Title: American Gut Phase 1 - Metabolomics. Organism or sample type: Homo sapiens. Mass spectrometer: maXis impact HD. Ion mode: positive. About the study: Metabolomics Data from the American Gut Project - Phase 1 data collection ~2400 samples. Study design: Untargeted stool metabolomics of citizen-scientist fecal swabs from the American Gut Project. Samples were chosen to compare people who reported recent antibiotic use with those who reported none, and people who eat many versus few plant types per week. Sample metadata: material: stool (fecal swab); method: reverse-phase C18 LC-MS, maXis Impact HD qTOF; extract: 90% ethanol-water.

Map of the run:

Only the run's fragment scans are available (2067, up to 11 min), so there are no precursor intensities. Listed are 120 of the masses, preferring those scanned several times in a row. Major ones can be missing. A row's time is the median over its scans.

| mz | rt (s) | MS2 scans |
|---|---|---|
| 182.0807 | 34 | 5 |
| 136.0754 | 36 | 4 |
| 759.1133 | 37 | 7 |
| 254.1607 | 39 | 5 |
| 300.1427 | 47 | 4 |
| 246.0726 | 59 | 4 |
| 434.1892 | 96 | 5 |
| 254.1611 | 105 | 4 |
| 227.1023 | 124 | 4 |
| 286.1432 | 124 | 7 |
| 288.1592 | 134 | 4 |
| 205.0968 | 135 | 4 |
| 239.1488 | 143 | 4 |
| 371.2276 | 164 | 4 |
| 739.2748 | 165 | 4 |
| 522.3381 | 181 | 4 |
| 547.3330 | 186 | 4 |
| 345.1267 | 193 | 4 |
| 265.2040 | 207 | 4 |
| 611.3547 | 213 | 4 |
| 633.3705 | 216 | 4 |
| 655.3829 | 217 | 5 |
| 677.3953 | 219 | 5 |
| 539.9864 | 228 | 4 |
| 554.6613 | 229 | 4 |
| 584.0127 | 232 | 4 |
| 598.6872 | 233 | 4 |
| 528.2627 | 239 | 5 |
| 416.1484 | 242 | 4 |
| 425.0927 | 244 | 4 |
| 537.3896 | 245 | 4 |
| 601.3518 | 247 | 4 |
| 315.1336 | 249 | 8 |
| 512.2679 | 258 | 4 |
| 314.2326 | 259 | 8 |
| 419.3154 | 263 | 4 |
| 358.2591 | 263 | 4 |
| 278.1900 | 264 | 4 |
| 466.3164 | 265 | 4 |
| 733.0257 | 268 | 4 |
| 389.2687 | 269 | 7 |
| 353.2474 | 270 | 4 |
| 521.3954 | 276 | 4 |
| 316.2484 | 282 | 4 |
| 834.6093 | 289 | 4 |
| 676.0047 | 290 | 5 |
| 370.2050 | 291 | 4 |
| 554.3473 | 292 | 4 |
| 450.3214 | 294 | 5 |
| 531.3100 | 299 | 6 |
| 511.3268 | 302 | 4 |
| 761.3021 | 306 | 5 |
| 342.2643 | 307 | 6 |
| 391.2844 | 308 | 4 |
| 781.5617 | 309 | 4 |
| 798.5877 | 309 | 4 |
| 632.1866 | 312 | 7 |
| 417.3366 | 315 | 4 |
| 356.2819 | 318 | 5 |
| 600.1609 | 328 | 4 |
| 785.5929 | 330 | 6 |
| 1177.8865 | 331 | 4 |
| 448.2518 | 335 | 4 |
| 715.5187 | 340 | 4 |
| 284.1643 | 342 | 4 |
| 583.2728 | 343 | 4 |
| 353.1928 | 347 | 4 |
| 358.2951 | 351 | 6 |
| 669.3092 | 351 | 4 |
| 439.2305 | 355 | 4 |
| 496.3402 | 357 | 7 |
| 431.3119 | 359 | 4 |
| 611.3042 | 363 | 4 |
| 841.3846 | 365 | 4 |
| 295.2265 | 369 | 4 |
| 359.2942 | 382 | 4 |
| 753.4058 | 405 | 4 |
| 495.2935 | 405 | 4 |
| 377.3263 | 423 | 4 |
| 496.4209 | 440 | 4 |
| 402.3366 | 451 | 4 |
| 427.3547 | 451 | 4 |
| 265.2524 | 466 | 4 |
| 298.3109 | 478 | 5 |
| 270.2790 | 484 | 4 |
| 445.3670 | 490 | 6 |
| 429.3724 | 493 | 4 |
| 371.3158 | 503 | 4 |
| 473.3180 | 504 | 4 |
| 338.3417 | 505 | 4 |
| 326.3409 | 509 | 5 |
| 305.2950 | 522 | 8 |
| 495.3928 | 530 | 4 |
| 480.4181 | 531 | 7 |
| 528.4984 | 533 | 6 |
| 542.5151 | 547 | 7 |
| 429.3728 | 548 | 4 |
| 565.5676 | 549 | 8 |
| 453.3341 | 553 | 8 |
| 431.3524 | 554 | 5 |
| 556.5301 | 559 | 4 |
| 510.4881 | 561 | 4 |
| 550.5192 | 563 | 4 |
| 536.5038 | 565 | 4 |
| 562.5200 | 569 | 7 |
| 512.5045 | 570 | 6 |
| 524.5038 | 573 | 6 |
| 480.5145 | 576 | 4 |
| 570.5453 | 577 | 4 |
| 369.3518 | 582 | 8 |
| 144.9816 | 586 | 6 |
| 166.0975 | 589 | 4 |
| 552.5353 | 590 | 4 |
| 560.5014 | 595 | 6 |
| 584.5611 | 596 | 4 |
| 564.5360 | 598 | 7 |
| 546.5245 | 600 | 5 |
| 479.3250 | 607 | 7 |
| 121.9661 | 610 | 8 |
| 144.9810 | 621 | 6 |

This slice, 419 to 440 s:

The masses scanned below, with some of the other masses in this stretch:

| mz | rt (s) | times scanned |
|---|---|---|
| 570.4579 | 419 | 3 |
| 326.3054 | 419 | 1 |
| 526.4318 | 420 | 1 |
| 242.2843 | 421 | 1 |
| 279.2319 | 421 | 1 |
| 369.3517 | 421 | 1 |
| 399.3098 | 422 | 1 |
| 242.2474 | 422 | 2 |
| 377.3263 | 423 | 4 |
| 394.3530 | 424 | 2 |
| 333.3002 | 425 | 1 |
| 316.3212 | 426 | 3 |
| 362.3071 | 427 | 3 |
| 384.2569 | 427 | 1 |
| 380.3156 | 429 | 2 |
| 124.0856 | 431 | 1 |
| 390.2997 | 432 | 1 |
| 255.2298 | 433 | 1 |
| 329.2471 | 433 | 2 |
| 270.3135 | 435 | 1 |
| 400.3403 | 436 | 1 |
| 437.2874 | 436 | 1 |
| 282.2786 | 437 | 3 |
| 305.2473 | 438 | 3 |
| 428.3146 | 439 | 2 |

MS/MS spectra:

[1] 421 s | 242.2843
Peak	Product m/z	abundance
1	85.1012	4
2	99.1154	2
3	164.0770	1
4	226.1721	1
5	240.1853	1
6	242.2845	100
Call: Ion formula C16H36N+; adduct and structure open.

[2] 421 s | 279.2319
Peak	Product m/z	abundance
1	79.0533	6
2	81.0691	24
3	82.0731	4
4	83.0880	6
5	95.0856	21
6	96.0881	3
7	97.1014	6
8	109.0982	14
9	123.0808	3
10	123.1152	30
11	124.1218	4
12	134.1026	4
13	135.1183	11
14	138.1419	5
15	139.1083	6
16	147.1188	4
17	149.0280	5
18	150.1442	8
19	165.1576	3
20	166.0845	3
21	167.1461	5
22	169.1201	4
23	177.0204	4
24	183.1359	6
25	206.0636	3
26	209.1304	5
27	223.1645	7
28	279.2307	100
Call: C18H31O2+; most likely C18H30O2 as [M+H]+. No structure assigned.

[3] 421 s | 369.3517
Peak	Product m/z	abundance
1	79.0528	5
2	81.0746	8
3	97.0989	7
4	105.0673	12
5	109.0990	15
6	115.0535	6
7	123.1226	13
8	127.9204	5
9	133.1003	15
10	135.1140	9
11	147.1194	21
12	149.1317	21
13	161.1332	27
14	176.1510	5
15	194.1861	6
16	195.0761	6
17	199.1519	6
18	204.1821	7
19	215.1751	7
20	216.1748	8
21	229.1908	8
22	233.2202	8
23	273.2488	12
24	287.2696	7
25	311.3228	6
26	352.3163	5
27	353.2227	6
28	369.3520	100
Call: Ion formula probably C27H45+.

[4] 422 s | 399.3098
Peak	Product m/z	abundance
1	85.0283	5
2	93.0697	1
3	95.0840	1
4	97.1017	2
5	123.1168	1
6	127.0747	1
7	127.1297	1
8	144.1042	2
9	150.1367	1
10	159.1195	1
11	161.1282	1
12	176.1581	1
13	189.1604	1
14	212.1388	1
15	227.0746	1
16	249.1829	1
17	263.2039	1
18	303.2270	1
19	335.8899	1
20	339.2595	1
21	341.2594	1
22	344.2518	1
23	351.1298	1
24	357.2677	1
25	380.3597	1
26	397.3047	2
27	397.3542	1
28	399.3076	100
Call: Ion formula probably C21H44NaO5+. Another ion of the same compound would help confirm this.

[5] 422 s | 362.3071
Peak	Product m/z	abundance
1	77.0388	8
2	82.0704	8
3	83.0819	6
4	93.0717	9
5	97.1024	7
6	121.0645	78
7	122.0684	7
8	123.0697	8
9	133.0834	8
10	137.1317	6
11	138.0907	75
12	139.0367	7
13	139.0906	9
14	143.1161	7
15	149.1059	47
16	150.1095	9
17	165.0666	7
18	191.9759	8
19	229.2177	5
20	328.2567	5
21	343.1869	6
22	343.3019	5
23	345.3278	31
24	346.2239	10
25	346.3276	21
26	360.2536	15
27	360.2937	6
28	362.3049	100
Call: Low-mass fragments fit 138.0907 C8H12NO+, 137.1317 C10H17+, 121.0645 C8H9O+, 77.0388 C6H5+.

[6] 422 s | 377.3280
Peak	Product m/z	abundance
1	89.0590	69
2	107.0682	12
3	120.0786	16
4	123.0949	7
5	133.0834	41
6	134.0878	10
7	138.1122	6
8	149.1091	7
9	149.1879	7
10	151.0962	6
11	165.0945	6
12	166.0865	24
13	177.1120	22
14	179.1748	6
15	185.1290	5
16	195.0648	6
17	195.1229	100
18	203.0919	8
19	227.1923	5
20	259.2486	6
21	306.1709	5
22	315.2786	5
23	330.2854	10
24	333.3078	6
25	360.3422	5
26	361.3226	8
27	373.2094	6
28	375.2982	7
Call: Low-mass fragments fit 151.0962 C6H15O4+, 89.0590 C4H9O2+. Often a marker: 89.0590 (polyethylene glycol unit); isomers are possible.

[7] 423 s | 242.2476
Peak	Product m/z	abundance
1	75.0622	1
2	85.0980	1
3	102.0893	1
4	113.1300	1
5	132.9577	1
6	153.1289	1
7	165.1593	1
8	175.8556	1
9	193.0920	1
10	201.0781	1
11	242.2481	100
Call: Ion formula probably C15H32NO+. A better scan would help confirm this.

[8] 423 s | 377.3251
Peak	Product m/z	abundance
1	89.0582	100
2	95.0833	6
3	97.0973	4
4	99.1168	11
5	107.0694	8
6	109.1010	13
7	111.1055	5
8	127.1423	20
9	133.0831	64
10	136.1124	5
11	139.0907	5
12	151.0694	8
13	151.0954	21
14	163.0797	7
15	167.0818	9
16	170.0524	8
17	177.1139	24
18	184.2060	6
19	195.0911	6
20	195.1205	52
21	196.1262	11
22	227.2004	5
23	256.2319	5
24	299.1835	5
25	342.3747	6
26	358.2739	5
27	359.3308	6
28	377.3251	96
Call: Ion formula probably C21H45O5+. A better scan would help confirm this.

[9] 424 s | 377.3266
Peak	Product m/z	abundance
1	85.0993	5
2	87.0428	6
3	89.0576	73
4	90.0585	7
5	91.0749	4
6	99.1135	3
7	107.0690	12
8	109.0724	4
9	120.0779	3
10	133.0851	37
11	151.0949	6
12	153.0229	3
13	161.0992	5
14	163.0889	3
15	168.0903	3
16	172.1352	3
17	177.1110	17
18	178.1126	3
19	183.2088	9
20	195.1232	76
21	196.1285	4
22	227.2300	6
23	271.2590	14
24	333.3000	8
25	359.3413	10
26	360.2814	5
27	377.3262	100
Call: Ion formula probably C21H45O5+. A better scan would help confirm this.

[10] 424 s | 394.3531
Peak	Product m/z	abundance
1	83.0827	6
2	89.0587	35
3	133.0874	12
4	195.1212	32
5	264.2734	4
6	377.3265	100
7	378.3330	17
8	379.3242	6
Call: C21H48NO5+; most likely C21H44O5 as [M+NH4]+. No structure assigned.

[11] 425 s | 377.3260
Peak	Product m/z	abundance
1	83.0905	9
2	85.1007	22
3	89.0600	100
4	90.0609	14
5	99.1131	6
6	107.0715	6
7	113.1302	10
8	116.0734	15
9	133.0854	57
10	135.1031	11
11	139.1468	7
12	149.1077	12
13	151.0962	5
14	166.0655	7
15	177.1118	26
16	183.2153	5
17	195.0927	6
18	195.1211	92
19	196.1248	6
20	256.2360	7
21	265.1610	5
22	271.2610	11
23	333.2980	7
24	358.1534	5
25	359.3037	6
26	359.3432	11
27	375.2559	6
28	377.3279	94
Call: Comes out with scan 10, and together they fit one molecule, C21H44O5, as [M+NH4]+ there and [M+H]+ here. From this scan alone: Low-mass fragments fit 151.0962 C6H15O4+, 133.0854 C6H13O3+, 85.1007 C6H13+. Often a marker: 133.0854 (polyethylene glycol unit); isomers are possible.

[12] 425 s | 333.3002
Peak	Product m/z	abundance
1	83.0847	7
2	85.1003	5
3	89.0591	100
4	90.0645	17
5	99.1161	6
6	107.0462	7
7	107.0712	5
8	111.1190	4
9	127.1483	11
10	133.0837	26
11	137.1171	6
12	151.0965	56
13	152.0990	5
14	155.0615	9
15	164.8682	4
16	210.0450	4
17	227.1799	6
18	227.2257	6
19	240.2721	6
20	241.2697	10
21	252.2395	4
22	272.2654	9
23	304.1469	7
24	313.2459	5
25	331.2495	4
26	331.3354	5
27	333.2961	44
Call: Tentatively 2-[2-(2-tridecoxyethoxy)ethoxy]ethanol, CCCCCCCCCCCCCOCCOCCOCCO or a related isomer (C19H40O4, [M+H]+). Class: Organooxygen compounds. A better scan would help confirm this.
Assigned peaks:
- 83.0847 = C6H11+
- 85.1003 = C6H13+
- 99.1161 = C7H15+
- 127.1483 = C9H19+
- 151.0965 = C6H15O4+
- 333.2961 = C19H41O4+ precursor

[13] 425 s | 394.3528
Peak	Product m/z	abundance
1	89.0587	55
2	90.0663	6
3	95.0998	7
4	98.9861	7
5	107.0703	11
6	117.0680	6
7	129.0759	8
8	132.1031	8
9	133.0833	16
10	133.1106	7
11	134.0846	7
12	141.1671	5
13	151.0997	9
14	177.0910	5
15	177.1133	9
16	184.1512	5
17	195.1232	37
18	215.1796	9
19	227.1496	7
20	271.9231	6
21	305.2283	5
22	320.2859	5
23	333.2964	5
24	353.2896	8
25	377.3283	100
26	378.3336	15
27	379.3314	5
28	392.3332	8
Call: Ion formula C21H48NO5+; adduct and structure open. A better scan would help confirm this.

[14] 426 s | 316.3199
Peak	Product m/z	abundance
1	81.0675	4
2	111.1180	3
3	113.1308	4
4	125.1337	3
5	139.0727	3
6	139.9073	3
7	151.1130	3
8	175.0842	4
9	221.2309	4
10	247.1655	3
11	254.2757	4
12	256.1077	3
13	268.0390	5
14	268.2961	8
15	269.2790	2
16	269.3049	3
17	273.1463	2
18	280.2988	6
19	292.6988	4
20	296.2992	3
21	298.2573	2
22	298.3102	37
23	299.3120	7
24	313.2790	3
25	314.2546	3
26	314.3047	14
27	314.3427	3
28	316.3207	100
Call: Ion formula probably C19H42NO2+. A better scan would help confirm this.

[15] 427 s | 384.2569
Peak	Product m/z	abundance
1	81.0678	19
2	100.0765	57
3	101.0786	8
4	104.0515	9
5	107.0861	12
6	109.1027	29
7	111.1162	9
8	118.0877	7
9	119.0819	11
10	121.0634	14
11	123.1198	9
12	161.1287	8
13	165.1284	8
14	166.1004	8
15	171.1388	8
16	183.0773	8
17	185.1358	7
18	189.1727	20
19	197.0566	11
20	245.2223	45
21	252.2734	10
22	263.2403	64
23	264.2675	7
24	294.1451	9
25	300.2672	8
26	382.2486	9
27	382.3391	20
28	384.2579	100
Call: Low-mass fragments fit 111.1162 C8H15+.

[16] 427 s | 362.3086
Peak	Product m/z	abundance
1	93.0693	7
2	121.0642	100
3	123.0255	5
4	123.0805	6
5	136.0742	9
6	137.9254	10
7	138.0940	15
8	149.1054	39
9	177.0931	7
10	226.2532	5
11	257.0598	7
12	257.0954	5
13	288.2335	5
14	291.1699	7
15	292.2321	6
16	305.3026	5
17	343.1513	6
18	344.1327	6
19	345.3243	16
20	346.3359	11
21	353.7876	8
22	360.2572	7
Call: Low-mass fragments fit 123.0805 C8H11O+, 121.0642 C8H9O+, 93.0693 C7H9+.

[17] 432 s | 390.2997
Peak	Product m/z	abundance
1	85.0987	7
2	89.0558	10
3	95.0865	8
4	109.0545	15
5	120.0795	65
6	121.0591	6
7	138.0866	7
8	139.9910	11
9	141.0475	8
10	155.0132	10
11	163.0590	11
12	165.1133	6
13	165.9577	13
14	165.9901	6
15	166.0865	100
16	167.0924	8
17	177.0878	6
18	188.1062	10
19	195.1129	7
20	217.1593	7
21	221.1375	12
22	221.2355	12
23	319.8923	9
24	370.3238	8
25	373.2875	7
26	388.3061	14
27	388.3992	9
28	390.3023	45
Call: C24H40NO3+; most likely C24H39NO3 as [M+H]+. No structure assigned. Class: Carboxylic acids and derivatives.
Assigned peaks:
- 120.0795 = C8H10N+
- 166.0865 = C9H12NO2+
- 188.1062 = C12H14NO+
- 390.3023 = C24H40NO3+ precursor

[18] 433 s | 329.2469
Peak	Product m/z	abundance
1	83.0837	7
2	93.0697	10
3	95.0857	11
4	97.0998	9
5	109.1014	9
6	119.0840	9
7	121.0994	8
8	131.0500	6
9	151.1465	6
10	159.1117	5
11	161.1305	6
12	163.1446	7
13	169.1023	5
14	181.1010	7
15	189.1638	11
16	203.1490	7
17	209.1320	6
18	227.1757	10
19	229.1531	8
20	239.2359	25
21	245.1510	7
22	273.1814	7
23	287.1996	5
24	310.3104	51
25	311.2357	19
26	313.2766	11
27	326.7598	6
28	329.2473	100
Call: Ion formula probably C22H33O2+.

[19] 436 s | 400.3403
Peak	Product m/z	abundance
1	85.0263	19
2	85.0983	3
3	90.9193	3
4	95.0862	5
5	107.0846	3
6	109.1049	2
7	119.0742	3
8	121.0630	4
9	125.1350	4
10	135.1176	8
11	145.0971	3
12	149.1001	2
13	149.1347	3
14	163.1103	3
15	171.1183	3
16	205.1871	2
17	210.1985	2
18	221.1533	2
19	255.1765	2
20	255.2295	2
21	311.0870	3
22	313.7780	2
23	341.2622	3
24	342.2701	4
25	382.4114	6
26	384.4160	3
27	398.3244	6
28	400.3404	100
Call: Ion formula probably C23H46NO4+. A better scan would help confirm this.

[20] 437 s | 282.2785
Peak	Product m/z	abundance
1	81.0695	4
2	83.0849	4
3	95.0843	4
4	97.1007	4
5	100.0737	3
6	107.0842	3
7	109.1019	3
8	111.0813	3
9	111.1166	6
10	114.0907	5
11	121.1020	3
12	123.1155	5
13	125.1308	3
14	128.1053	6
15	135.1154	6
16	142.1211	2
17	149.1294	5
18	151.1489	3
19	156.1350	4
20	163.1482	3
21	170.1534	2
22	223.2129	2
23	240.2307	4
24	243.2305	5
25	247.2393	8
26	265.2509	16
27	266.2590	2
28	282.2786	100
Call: C18H36NO+; most likely C18H35NO as [M+H]+. No structure assigned. Class: Fatty Acyls. A better scan would help confirm this.
Assigned peaks:
- 81.0695 = C6H9+
- 83.0849 = C6H11+
- 95.0843 = C7H11+
- 97.1007 = C7H13+
- 107.0842 = C8H11+
- 111.1166 = C8H15+
- 114.0907 = C6H12NO+
- 123.1155 = C9H15+
- 135.1154 = C10H15+
- 142.1211 = C8H16NO+
- 170.1534 = C10H20NO+
- 240.2307 = C15H30NO+ loss of C3H6
- 265.2509 = C18H33O+ loss of NH3
- 282.2786 = C18H36NO+ precursor

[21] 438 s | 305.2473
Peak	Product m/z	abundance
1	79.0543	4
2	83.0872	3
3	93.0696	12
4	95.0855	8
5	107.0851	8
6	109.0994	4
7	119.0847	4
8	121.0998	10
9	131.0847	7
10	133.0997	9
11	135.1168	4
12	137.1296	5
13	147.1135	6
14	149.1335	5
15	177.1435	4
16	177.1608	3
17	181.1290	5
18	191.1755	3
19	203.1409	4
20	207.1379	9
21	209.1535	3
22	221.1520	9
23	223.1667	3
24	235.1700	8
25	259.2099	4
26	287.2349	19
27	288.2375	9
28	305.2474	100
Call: Ion formula C20H33O2+; adduct and structure open.
Assigned peaks:
- 79.0543 = C6H7+
- 93.0696 = C7H9+
- 95.0855 = C7H11+
- 107.0851 = C8H11+
- 119.0847 = C9H11+
- 121.0998 = C9H13+
- 131.0847 = C10H11+
- 133.0997 = C10H13+
- 135.1168 = C10H15+
- 207.1379 = C13H19O2+ loss of C7H14
- 209.1535 = C13H21O2+ loss of C7H12
- 221.1520 = C14H21O2+ loss of C6H12
- 287.2349 = C20H31O+ loss of H2O
- 305.2474 = C20H33O2+ precursor

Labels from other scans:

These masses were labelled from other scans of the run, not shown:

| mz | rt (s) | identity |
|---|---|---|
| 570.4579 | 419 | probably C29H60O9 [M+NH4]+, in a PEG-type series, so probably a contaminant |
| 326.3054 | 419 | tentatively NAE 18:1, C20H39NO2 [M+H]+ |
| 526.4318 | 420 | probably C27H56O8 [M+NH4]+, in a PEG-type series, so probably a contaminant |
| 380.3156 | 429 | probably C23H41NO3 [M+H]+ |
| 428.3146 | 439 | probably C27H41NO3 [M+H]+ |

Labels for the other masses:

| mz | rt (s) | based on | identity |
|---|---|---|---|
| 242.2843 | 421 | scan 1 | probably C16H36N+ |
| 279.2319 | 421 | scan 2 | probably C18H30O2 [M+H]+ |
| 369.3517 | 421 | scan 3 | tentatively C27H45+ |
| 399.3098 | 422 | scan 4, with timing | probably [M+Na]+ of the molecule that gives 394.3530 (C21H44O5) |
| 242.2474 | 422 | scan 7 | tentatively C15H32NO+ |
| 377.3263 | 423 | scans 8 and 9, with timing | probably [M+H]+ of the molecule that gives 394.3530 (C21H44O5) |
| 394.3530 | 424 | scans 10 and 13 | probably C21H44O5 [M+NH4]+ |
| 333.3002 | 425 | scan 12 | tentatively 2-[2-(2-tridecoxyethoxy)ethoxy]ethanol or an isomer, C19H40O4 [M+H]+, usually a lab contaminant |
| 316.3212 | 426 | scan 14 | tentatively C19H42NO2+ |
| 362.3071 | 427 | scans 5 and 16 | unlabelled |
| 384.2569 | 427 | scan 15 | unlabelled |
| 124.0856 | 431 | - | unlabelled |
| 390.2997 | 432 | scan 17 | probably C24H39NO3 [M+H]+ |
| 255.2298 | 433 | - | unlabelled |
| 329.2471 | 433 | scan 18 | tentatively C22H33O2+ |
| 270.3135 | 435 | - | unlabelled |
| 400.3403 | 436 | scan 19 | tentatively C23H46NO4+ |
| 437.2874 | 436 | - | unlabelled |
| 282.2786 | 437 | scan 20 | probably C18H35NO [M+H]+ |
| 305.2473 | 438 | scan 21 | C20H33O2+ |

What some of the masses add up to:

- At 424 s, 3 masses probably come from one molecule, C21H44O5: 394.3530 [M+NH4]+, 377.3263 [M+H]+ and 399.3098 [M+Na]+.